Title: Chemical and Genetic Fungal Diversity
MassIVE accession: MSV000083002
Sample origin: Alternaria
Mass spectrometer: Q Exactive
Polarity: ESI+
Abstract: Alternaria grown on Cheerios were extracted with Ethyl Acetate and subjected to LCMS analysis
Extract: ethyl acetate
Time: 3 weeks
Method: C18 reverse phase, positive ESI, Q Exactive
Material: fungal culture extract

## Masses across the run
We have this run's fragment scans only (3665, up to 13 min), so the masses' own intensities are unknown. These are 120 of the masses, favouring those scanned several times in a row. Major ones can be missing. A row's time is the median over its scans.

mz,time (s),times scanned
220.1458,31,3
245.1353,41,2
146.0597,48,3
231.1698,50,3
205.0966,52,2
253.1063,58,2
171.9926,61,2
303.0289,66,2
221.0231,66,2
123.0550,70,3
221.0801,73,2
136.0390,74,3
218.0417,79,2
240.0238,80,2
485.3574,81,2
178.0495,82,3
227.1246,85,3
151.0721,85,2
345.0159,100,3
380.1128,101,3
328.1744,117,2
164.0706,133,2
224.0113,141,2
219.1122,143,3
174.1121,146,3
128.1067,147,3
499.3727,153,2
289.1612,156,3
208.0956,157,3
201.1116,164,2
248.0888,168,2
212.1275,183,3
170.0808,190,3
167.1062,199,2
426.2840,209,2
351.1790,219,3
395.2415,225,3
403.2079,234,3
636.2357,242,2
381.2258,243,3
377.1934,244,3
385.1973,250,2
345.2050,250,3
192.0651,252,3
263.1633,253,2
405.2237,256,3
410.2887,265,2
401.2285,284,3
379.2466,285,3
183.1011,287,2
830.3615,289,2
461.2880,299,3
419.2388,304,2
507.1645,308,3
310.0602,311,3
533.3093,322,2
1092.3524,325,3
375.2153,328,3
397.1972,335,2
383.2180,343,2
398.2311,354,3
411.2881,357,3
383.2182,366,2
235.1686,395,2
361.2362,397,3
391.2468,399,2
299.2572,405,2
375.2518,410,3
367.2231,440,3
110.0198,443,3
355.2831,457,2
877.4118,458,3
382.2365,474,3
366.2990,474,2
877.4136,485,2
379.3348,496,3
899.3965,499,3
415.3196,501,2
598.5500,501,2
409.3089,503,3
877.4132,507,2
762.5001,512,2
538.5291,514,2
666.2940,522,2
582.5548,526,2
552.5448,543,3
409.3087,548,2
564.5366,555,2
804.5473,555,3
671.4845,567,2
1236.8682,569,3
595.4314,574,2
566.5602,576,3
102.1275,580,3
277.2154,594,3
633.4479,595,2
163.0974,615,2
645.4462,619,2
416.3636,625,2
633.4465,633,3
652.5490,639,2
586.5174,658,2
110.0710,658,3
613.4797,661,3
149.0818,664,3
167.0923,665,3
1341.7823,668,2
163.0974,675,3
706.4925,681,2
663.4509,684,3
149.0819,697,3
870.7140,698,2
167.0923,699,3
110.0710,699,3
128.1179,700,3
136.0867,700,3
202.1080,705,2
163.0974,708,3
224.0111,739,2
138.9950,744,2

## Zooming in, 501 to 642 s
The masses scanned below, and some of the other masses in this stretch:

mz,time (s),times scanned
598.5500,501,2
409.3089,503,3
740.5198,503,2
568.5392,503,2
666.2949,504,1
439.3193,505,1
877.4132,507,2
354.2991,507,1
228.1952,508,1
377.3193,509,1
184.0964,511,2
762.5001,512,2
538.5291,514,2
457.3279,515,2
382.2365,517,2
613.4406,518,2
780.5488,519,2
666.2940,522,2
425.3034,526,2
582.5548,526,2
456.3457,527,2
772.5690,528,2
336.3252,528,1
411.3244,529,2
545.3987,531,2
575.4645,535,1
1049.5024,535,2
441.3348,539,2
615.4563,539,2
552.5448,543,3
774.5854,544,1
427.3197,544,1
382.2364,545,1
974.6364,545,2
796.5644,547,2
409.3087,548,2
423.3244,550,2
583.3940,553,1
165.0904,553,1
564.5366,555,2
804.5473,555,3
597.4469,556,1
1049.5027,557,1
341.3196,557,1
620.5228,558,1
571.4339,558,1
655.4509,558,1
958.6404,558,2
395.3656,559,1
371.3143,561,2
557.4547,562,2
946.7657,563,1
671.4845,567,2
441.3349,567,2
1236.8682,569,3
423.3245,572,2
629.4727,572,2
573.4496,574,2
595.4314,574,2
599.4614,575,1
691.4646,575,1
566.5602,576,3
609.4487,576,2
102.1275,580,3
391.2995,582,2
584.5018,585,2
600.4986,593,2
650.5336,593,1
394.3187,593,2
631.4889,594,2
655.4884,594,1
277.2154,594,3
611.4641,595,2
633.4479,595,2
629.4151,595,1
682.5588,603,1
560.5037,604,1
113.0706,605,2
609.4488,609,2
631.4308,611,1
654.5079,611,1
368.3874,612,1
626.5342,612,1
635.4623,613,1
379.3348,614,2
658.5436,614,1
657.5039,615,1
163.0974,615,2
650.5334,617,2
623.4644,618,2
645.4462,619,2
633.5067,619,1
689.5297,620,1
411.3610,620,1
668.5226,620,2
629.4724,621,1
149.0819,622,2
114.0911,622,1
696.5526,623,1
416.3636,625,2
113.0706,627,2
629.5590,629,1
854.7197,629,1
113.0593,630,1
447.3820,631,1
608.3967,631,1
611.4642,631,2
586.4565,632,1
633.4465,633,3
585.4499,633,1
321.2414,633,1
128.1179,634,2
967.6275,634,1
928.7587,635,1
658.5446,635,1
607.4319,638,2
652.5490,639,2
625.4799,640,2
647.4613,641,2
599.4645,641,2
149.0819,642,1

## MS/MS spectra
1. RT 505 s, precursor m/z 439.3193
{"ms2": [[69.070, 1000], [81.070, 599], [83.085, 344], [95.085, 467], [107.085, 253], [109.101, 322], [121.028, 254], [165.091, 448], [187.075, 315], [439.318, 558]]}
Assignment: Composition C29H43O3+; not identified further. Estimated probability 1.00.
Peaks:
69.070: C5H9+
81.070: C6H9+
83.085: C6H11+
95.085: C7H11+
107.085: C8H11+
109.101: C8H13+
121.028: C7H5O2+
165.091: C10H13O2+
187.075: C12H11O2+
439.318: C29H43O3+ precursor

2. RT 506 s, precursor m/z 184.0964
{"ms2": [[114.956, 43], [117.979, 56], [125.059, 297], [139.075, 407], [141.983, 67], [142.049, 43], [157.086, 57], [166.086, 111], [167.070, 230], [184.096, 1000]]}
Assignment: Composition C9H14NO3+; not identified further. Estimated probability 0.99.
Structure candidates for C9H13NO3 [M+H]+, most likely first:
0.10 3-Aipta, CC(=O)C1=C(O)C(C(C)C)NC1=O
0.90 not listed
Peaks:
125.059: C7H9O2+ (loss of C2H5NO)
139.075: C8H11O2+ (loss of CH3NO)
142.049: C6H8NO3+ (loss of C3H6)
157.086: C8H13O3+ (loss of HCN)
166.086: C9H12NO2+ (loss of H2O)
167.070: C9H11O3+ (loss of NH3)
184.096: C9H14NO3+ precursor

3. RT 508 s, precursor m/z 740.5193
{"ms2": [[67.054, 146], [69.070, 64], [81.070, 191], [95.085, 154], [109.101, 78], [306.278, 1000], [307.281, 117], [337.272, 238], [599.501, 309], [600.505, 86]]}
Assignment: phosphatidylethanolamine; PE 36:4; C41H74NO8P; [M+H]+.
Peaks:
67.054: C5H7+
69.070: C5H9+
81.070: C6H9+
95.085: C7H11+
109.101: C8H13+
306.278: C20H36NO+
337.272: C21H37O3+
599.501: C39H67O4+

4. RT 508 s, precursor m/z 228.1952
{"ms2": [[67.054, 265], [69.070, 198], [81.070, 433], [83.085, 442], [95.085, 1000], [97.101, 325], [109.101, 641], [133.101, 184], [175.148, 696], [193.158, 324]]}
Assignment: Composition C13H26NO2+; not identified further. Estimated probability 1.00. Likely class: Fatty Acyls.
Peaks:
67.054: C5H7+
69.070: C5H9+
81.070: C6H9+
83.085: C6H11+
95.085: C7H11+
97.101: C7H13+
109.101: C8H13+
133.101: C10H13+
175.148: C13H19+ (loss of 2 H2O + NH3)
193.158: C13H21O+ (loss of H2O + NH3)

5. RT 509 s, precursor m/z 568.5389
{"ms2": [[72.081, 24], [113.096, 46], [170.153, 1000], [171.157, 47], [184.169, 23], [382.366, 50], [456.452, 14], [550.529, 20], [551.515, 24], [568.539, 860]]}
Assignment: Tentative composition C34H70N3O3+. This ion alone may not settle the call. Estimated probability 0.61.
Peaks:
113.096: C7H13O+
170.153: C10H20NO+
382.366: C24H48NO2+
568.539: C34H70N3O3+ precursor

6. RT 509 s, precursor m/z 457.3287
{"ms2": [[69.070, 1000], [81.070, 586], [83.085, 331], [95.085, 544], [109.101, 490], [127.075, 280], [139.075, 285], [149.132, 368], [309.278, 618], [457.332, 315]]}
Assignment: Composition C29H45O4+; not identified further. Estimated probability 0.99.
Peaks:
69.070: C5H9+
81.070: C6H9+
83.085: C6H11+
95.085: C7H11+
109.101: C8H13+
127.075: C7H11O2+
139.075: C8H11O2+
149.132: C11H17+
309.278: C20H37O2+
457.332: C29H45O4+ precursor

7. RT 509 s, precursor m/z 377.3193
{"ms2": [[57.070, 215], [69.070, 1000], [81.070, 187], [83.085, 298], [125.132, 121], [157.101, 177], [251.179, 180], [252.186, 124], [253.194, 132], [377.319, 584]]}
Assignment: Composition C28H41+; not identified further. Estimated probability 1.00.
Peaks:
57.070: C4H9+
69.070: C5H9+
81.070: C6H9+
83.085: C6H11+
125.132: C9H17+
157.101: C12H13+
251.179: C19H23+
252.186: C19H24+•
253.194: C19H25+
377.319: C28H41+ precursor

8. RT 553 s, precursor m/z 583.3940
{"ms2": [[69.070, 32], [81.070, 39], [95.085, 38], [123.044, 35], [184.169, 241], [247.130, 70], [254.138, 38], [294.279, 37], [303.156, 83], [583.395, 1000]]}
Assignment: Tentative composition C34H56NaO6+. This ion alone may not settle the call.

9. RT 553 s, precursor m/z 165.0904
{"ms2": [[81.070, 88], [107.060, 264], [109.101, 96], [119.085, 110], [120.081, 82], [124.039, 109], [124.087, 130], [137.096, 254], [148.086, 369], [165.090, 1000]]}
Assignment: Precursor loses CO to 137.096, CH2O2 to 119.085. Small ions: 148.086 C8H10N3+, 137.096 C9H13O+, 124.087 C6H10N3+, 120.081 C8H10N+, 119.085 C9H11+, 109.101 C8H13+, 107.060 C6H7N2+, 81.070 C6H9+. No confident formula. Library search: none.

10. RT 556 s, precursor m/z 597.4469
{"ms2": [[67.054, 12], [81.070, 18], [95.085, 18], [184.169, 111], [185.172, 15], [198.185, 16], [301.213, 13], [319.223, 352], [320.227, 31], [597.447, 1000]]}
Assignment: Tentative composition C36H62NaO5+. Estimated probability 0.66.
Structure candidates for C36H62O5 [M+Na]+, most likely first:
0.09 CCC=CCC=CCC(O)CCCCCCCCC(=O)OC(CC=CCC=CCC)CCCCCCCCC(=O)O
0.07 CCCCCC1OC1CC=CCCCCCCCC(=O)OC(=O)CCCCCCCC=CCC1OC1CCCCC (in silico)
0.03 CCC=CCCC(O)CC=CCCCCCCCC(=O)OC(CC=CCCCCCCCC(=O)O)CCC=CCC
0.81 not listed
Peaks:
81.070: C6H9+
95.085: C7H11+
319.223: C18H32NaO3+
597.447: C36H62NaO5+ precursor

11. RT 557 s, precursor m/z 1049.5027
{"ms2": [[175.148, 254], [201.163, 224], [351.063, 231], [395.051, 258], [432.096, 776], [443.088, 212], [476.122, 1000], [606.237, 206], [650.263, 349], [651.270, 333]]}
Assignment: No confident formula. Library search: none.

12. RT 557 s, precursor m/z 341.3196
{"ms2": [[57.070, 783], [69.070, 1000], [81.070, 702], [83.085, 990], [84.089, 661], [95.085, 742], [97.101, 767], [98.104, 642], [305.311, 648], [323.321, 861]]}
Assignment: Composition C25H41+; not identified further. This scan alone may not settle the call. Estimated probability 0.93.
Peaks:
57.070: C4H9+
69.070: C5H9+
81.070: C6H9+
83.085: C6H11+
95.085: C7H11+
97.101: C7H13+

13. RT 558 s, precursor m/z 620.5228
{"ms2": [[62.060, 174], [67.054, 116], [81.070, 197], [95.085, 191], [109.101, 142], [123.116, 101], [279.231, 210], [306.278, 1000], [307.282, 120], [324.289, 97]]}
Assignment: Tentative composition C38H70NO5+. Estimated probability 0.87.
Peaks:
62.060: C2H8NO+
67.054: C5H7+
81.070: C6H9+
95.085: C7H11+
109.101: C8H13+
123.116: C9H15+
279.231: C18H31O2+
306.278: C20H36NO+
324.289: C20H38NO2+

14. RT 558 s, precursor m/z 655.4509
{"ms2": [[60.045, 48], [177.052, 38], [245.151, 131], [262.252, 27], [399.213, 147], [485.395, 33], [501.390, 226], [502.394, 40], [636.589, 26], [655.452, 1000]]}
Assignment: Small ions: 60.045 C2H6NO+. No confident formula. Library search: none.

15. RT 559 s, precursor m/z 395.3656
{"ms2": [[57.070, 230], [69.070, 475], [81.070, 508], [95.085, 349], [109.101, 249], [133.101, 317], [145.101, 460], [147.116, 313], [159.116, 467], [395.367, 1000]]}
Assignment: Likely formula C29H50O2 ([M+H-2H2O]+, ion C29H47+). Estimated probability 0.86.
Peaks:
57.070: C4H9+
69.070: C5H9+
81.070: C6H9+
95.085: C7H11+
109.101: C8H13+
133.101: C10H13+
145.101: C11H13+
147.116: C11H15+
159.116: C12H15+
395.367: C29H47+ precursor

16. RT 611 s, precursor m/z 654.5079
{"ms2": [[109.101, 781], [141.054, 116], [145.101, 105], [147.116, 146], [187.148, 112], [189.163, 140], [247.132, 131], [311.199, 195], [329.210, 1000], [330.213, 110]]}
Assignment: Likely formula C41H64O5 ([M+NH4]+, ion C41H68NO5+). Estimated probability 0.81.
Peaks:
109.101: C8H13+
141.054: C7H9O3+
145.101: C11H13+
147.116: C11H15+
187.148: C14H19+
189.163: C14H21+
247.132: C15H19O3+
311.199: C21H27O2+
329.210: C21H29O3+

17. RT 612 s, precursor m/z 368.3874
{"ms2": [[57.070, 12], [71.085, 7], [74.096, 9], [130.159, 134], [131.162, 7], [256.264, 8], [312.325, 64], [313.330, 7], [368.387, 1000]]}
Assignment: Tentatively N,N-dibutylhexadecanamide, CCCCCCCCCCCCCCCC(=O)N(CCCC)CCCC or a related isomer (C24H49NO, [M+H]+). Estimated probability 0.51.
Peaks:
57.070: C4H9+
71.085: C5H11+
74.096: C4H12N+
130.159: C8H20N+
256.264: C16H34NO+
312.325: C20H42NO+ (loss of C4H8)
368.387: C24H50NO+ precursor

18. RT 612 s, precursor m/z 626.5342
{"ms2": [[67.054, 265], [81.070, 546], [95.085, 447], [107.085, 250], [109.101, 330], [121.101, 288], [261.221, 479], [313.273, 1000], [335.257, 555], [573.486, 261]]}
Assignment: Tentative composition C37H72NO6+.
Peaks:
67.054: C5H7+
81.070: C6H9+
95.085: C7H11+
107.085: C8H11+
109.101: C8H13+
261.221: C18H29O+
313.273: C19H37O3+
335.257: C21H35O3+
573.486: C37H65O4+ (loss of 2 H2O + NH3)

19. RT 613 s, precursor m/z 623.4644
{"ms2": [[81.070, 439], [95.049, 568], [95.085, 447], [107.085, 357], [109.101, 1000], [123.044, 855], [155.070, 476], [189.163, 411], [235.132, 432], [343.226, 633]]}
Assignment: Formula candidates: C40H63O5+, score 0.65. The first would be C40H62O5 as [M+H]+. Assuming C40H63O5+: fragments: 343.226 C22H31O3+, 235.132 C14H19O3+, 189.163 C14H21+, 155.070 C8H11O3+, 123.044 C7H7O2+, 109.101 C8H13+, 107.085 C8H11+, 95.085 C7H11+, 95.049 C6H7O+, 81.070 C6H9+. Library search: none.

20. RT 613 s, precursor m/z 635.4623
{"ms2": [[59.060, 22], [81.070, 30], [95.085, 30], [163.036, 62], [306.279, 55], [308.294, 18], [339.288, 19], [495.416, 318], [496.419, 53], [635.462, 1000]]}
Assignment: Small ions: 95.085 C7H11+, 81.070 C6H9+, 59.060 C2H7N2+. No confident formula. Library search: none.

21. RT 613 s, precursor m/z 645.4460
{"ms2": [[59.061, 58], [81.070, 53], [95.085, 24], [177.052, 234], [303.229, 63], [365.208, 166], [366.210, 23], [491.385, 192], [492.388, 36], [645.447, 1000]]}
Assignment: Tentative composition C40H62NaO5+. Estimated probability 0.51.
Peaks:
81.070: C6H9+
95.085: C7H11+
177.052: C8H10NaO3+
303.229: C18H32NaO2+
365.208: C22H30NaO3+
491.385: C32H52NaO2+
645.447: C40H62NaO5+ precursor

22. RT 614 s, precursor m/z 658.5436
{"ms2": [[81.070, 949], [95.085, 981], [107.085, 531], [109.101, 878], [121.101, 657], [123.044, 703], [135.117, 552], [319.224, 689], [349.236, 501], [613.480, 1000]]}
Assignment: Small ions: 135.117 C10H15+, 123.044 C7H7O2+, 109.101 C8H13+, 107.085 C8H11+, 95.085 C7H11+, 81.070 C6H9+. No confident formula. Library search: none.

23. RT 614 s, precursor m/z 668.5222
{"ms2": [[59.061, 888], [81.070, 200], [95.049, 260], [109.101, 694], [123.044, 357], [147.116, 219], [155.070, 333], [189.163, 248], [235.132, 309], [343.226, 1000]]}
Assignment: Tentative composition C42H70NO5+. Estimated probability 0.59.
Peaks:
81.070: C6H9+
95.049: C6H7O+
109.101: C8H13+
123.044: C7H7O2+
147.116: C11H15+
155.070: C8H11O3+
189.163: C14H21+
235.132: C14H19O3+
343.226: C22H31O3+

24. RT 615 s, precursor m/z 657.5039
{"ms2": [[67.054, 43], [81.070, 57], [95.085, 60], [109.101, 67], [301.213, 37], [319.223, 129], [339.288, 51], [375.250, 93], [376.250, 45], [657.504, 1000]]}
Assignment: Tentative composition C39H70NaO6+.
Peaks:
67.054: C5H7+
81.070: C6H9+
95.085: C7H11+
109.101: C8H13+
301.213: C18H30NaO2+
319.223: C18H32NaO3+
339.288: C21H39O3+
375.250: C21H36NaO4+
657.504: C39H70NaO6+ precursor

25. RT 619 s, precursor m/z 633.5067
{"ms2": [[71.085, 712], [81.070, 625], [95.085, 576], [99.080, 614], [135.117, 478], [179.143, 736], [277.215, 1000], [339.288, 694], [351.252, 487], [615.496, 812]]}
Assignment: Tentative composition C39H69O6+.
Peaks:
71.085: C5H11+
81.070: C6H9+
95.085: C7H11+
99.080: C6H11O+
135.117: C10H15+
179.143: C12H19O+
277.215: C18H29O2+
339.288: C21H39O3+
351.252: C21H35O4+
615.496: C39H67O5+ (loss of H2O)

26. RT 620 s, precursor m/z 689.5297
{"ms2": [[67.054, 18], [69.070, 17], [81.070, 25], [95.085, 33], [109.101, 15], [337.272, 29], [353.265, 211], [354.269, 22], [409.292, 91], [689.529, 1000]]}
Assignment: Likely formula C40H74O7 ([M+Na]+, ion C40H74NaO7+). This scan alone may not settle the call. Estimated probability 0.71.
Peaks:
67.054: C5H7+
69.070: C5H9+
81.070: C6H9+
95.085: C7H11+
109.101: C8H13+
337.272: C21H37O3+
353.265: C19H38NaO4+
409.292: C22H42NaO5+
689.529: C40H74NaO7+ precursor

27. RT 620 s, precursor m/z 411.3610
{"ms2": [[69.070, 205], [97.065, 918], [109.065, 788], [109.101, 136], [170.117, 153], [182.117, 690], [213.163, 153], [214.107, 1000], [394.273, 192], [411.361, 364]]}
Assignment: Tentative composition C29H47O+. This ion alone may not settle the call. Estimated probability 0.72.
Peaks:
69.070: C5H9+
97.065: C6H9O+
109.065: C7H9O+
109.101: C8H13+
213.163: C16H21+
411.361: C29H47O+ precursor

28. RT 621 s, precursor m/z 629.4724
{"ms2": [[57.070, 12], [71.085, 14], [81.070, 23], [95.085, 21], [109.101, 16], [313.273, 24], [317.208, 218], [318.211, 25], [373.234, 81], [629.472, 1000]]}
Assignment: Tentative composition C37H66NaO6+.
Peaks:
57.070: C4H9+
71.085: C5H11+
81.070: C6H9+
95.085: C7H11+
109.101: C8H13+
313.273: C19H37O3+
317.208: C18H30NaO3+
373.234: C21H34NaO4+
629.472: C37H66NaO6+ precursor

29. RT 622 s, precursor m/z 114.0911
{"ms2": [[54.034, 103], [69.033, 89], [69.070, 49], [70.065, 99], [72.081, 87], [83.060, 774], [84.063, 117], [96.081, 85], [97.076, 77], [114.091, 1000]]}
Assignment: Composition C6H12NO+; not identified further.

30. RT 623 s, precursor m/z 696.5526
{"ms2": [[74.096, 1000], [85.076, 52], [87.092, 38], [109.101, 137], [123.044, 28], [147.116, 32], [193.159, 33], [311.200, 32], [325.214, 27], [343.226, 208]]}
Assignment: Small ions: 109.101 C8H13+, 85.076 C4H9N2+, 74.096 C4H12N+. No confident formula. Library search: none.

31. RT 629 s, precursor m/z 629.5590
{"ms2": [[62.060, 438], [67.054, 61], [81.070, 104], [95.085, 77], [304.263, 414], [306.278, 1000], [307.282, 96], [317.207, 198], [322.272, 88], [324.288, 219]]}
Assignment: Small ions: 95.085 C7H11+, 81.070 C6H9+, 67.054 C5H7+, 62.060 C2H8NO+. Formula candidates: C40H73N2O3+, score 0.31. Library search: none.

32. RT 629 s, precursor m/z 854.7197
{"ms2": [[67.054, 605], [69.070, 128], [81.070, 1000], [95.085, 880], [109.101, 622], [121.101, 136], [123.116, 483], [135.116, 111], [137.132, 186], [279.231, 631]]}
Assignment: Likely formula C54H92O6 ([M+NH4]+, ion C54H96NO6+). This scan alone may not settle the call. Estimated probability 0.84.
Peaks:
67.054: C5H7+
69.070: C5H9+
81.070: C6H9+
95.085: C7H11+
109.101: C8H13+
123.116: C9H15+
135.116: C10H15+
137.132: C10H17+
279.231: C18H31O2+

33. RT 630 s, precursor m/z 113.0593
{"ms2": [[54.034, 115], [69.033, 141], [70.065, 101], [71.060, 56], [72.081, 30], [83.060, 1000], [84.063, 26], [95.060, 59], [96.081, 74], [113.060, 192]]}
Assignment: Small ions: 83.060 C4H7N2+, 71.060 C3H7N2+, 69.033 C4H5O+, 54.034 C3H4N+. No confident formula. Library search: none.

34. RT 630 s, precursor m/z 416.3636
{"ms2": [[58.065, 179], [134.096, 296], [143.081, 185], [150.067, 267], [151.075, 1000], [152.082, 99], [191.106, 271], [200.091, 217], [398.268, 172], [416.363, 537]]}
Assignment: Small ions: 151.075 C9H11O2+, 143.081 C6H11N2O2+, 134.096 C9H12N+, 58.065 C3H8N+. No confident formula. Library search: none.

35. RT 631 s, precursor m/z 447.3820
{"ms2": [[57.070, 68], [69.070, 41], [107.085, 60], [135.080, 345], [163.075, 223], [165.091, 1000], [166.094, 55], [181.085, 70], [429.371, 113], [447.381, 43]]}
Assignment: Tentatively Tocopherylquinone, CC1=C(C)C(=O)C(CCC(C)(O)CCCC(C)CCCC(C)CCCC(C)C)=C(C)C1=O or a related isomer (C29H50O3, [M+H]+). Estimated probability 0.50. Likely class: Prenol lipids.
Peaks:
57.070: C4H9+
69.070: C5H9+
107.085: C8H11+
135.080: C9H11O+
163.075: C10H11O2+
165.091: C10H13O2+
181.085: C10H13O3+
429.371: C29H49O2+ (loss of H2O)
447.381: C29H51O3+ precursor

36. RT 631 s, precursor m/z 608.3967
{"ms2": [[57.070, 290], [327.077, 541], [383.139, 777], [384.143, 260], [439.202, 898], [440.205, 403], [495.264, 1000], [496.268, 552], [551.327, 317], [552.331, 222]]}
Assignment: Small ions: 57.070 C4H9+. No confident formula. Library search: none.

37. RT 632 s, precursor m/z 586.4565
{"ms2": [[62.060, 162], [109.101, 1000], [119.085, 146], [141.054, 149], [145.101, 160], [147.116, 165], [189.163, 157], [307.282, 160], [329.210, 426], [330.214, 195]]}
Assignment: Small ions: 147.116 C11H15+, 145.101 C11H13+, 141.054 C7H9O3+, 119.085 C9H11+, 109.101 C8H13+, 62.060 C2H8NO+. Formula candidates: C35H60N3O4+, score 0.37. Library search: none.

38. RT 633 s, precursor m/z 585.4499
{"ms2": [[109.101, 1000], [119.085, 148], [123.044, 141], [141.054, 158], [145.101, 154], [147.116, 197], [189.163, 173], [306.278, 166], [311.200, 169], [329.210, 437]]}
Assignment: Likely formula C37H60O5 ([M+H]+, ion C37H61O5+). Estimated probability 0.77.
Peaks:
109.101: C8H13+
119.085: C9H11+
123.044: C7H7O2+
141.054: C7H9O3+
145.101: C11H13+
147.116: C11H15+
189.163: C14H21+
311.200: C21H27O2+
329.210: C21H29O3+

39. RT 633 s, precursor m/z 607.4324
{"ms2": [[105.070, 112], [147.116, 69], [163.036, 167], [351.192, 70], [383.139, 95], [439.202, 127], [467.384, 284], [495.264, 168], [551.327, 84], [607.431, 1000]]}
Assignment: Tentative composition C37H60NaO5+. This scan alone may not settle the call. Estimated probability 0.69.
Peaks:
105.070: C8H9+
147.116: C11H15+
163.036: C7H8NaO3+
351.192: C21H28NaO3+
467.384: C30H52NaO2+
607.431: C37H60NaO5+ precursor

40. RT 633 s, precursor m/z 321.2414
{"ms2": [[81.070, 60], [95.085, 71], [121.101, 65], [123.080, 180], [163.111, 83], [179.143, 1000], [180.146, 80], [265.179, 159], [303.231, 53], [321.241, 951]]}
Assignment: A weak lead: FA 20:4;O, C20H32O3, [M+H]+. Estimated probability 0.51.
Peaks:
81.070: C6H9+
95.085: C7H11+
123.080: C8H11O+
163.111: C11H15O+
179.143: C12H19O+
265.179: C16H25O3+ (loss of C4H8)
303.231: C20H31O2+ (loss of H2O)
321.241: C20H33O3+ precursor

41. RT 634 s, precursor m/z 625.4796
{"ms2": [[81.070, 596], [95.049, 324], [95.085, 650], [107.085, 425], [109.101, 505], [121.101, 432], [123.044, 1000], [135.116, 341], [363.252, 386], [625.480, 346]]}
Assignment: Likely formula C40H64O5 ([M+H]+, ion C40H65O5+). This scan alone may not settle the call. Estimated probability 0.75.
Peaks:
81.070: C6H9+
95.049: C6H7O+
95.085: C7H11+
107.085: C8H11+
109.101: C8H13+
123.044: C7H7O2+
135.116: C10H15+
363.252: C22H35O4+
625.480: C40H65O5+ precursor

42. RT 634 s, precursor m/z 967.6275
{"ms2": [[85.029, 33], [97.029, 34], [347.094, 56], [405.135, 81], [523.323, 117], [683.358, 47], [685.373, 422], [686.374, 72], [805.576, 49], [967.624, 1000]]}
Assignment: Precursor loses C6H10O5 to 805.576. No confident formula. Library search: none.

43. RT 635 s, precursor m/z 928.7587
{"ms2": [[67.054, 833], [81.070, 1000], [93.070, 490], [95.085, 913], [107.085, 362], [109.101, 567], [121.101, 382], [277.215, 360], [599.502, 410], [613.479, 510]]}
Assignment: Tentative composition C57H102NO8+.
Peaks:
67.054: C5H7+
81.070: C6H9+
93.070: C7H9+
95.085: C7H11+
107.085: C8H11+
109.101: C8H13+
277.215: C18H29O2+
599.502: C39H67O4+
613.479: C39H65O5+

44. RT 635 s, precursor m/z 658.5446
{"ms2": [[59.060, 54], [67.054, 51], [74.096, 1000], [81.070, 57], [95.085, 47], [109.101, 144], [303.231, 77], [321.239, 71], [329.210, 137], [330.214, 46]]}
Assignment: Small ions: 109.101 C8H13+, 81.070 C6H9+, 74.096 C4H12N+, 67.054 C5H7+, 59.060 C2H7N2+. No confident formula. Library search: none.

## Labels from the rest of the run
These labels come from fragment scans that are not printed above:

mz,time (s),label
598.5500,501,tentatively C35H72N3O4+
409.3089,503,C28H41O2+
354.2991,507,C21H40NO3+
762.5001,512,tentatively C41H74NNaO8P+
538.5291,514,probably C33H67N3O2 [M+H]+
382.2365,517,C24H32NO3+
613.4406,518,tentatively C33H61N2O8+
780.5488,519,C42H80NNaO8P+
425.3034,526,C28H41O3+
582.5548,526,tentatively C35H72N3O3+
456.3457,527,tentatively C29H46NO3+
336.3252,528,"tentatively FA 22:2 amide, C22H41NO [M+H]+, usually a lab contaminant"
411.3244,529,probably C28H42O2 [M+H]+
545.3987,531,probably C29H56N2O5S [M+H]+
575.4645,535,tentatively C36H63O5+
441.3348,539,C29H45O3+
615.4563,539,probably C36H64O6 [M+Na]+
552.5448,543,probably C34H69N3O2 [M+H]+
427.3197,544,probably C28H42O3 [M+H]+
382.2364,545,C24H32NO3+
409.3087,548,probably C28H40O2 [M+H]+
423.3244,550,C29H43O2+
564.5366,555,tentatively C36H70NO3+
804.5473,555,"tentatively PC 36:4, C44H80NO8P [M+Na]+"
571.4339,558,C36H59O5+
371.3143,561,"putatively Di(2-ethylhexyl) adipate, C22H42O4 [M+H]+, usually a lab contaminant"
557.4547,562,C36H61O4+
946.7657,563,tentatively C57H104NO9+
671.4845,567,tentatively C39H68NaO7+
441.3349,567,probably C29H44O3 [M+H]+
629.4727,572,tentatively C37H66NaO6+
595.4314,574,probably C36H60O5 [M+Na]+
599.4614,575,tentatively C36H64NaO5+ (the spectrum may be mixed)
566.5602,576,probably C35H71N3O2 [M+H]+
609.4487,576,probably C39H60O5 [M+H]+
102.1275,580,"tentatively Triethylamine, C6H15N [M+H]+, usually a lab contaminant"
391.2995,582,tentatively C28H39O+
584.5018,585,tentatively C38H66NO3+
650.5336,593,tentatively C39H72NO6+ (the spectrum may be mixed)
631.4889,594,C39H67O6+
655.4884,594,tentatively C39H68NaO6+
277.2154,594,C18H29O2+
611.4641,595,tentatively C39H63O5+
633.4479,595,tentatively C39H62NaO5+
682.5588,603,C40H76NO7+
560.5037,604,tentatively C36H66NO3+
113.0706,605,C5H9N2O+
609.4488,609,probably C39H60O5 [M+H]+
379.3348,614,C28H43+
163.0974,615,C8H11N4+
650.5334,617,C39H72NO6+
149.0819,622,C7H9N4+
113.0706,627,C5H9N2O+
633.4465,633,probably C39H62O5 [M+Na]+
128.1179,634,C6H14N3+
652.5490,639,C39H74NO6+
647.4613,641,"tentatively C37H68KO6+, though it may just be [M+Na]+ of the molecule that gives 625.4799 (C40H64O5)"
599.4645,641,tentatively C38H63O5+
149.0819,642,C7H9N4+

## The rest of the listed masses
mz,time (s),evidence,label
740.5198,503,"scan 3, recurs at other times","PE 36:4, C41H74NO8P [M+H]+ (perhaps background, or a peak's tail)"
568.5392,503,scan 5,tentatively C34H70N3O3+
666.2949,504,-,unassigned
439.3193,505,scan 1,C29H43O3+
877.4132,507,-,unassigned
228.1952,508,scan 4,C13H26NO2+
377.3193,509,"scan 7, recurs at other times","C28H41+ (perhaps background, or a peak's tail)"
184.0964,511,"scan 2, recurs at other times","C9H14NO3+ (perhaps background, or a peak's tail)"
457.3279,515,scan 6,C29H45O4+
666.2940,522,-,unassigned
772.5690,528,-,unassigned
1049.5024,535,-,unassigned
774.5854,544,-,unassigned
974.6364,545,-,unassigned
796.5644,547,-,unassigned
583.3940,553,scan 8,tentatively C34H56NaO6+
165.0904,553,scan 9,unassigned
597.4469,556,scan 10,tentatively C36H62NaO5+
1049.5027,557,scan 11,unassigned
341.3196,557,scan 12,probably C25H41+
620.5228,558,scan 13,tentatively C38H70NO5+
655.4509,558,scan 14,unassigned
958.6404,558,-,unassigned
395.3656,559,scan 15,probably C29H50O2 [M+H-2H2O]+
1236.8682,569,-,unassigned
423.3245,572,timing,probably [M+H-H2O]+ of the molecule that gives 441.3349 (C29H44O3)
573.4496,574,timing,probably [M+H]+ of the molecule that gives 595.4314 (C36H60O5)
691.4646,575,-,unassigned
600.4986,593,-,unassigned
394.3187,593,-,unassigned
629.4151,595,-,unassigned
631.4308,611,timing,probably [M+Na]+ of the molecule that gives 609.4488 (C39H60O5)
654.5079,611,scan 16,probably C41H64O5 [M+NH4]+
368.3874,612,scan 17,"tentatively N,N-dibutylhexadecanamide or an isomer, C24H49NO [M+H]+, usually a lab contaminant"
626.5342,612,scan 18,tentatively C37H72NO6+
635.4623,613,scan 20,unassigned
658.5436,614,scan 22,unassigned
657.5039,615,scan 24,tentatively C39H70NaO6+
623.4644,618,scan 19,unassigned
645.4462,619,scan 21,tentatively C40H62NaO5+
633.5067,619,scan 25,tentatively C39H69O6+
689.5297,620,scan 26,probably C40H74O7 [M+Na]+
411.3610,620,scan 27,tentatively C29H47O+
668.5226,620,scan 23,tentatively C42H70NO5+
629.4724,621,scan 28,tentatively C37H66NaO6+
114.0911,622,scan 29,probably C6H12NO+
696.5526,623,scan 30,unassigned
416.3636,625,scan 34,unassigned
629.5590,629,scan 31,unassigned
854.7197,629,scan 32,probably C54H92O6 [M+NH4]+
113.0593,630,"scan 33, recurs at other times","unassigned (perhaps background, or a peak's tail)"
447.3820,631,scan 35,"tentatively Tocopherylquinone or an isomer, C29H50O3 [M+H]+"
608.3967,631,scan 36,unassigned
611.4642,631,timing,probably [M+H]+ of the molecule that gives 633.4465 (C39H62O5)
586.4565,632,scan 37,unassigned
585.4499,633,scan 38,probably C37H60O5 [M+H]+
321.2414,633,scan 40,"tentatively FA 20:4;O, C20H32O3 [M+H]+"
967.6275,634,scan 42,unassigned
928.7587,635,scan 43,tentatively C57H102NO8+
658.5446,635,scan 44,unassigned
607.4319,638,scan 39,tentatively C37H60NaO5+
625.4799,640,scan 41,probably C40H64O5 [M+H]+

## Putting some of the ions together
- At 567 s, 2 masses probably come from one molecule, C29H44O3: 441.3349 [M+H]+ and 423.3245 [M+H-H2O]+.
- At 574 s, 2 masses probably come from one molecule, C36H60O5: 595.4314 [M+Na]+ and 573.4496 [M+H]+.
- At 609 s, 2 masses probably come from one molecule, C39H60O5: 609.4488 [M+H]+ and 631.4308 [M+Na]+.
- At 633 s, 2 masses probably come from one molecule, C39H62O5: 633.4465 [M+Na]+ and 611.4642 [M+H]+.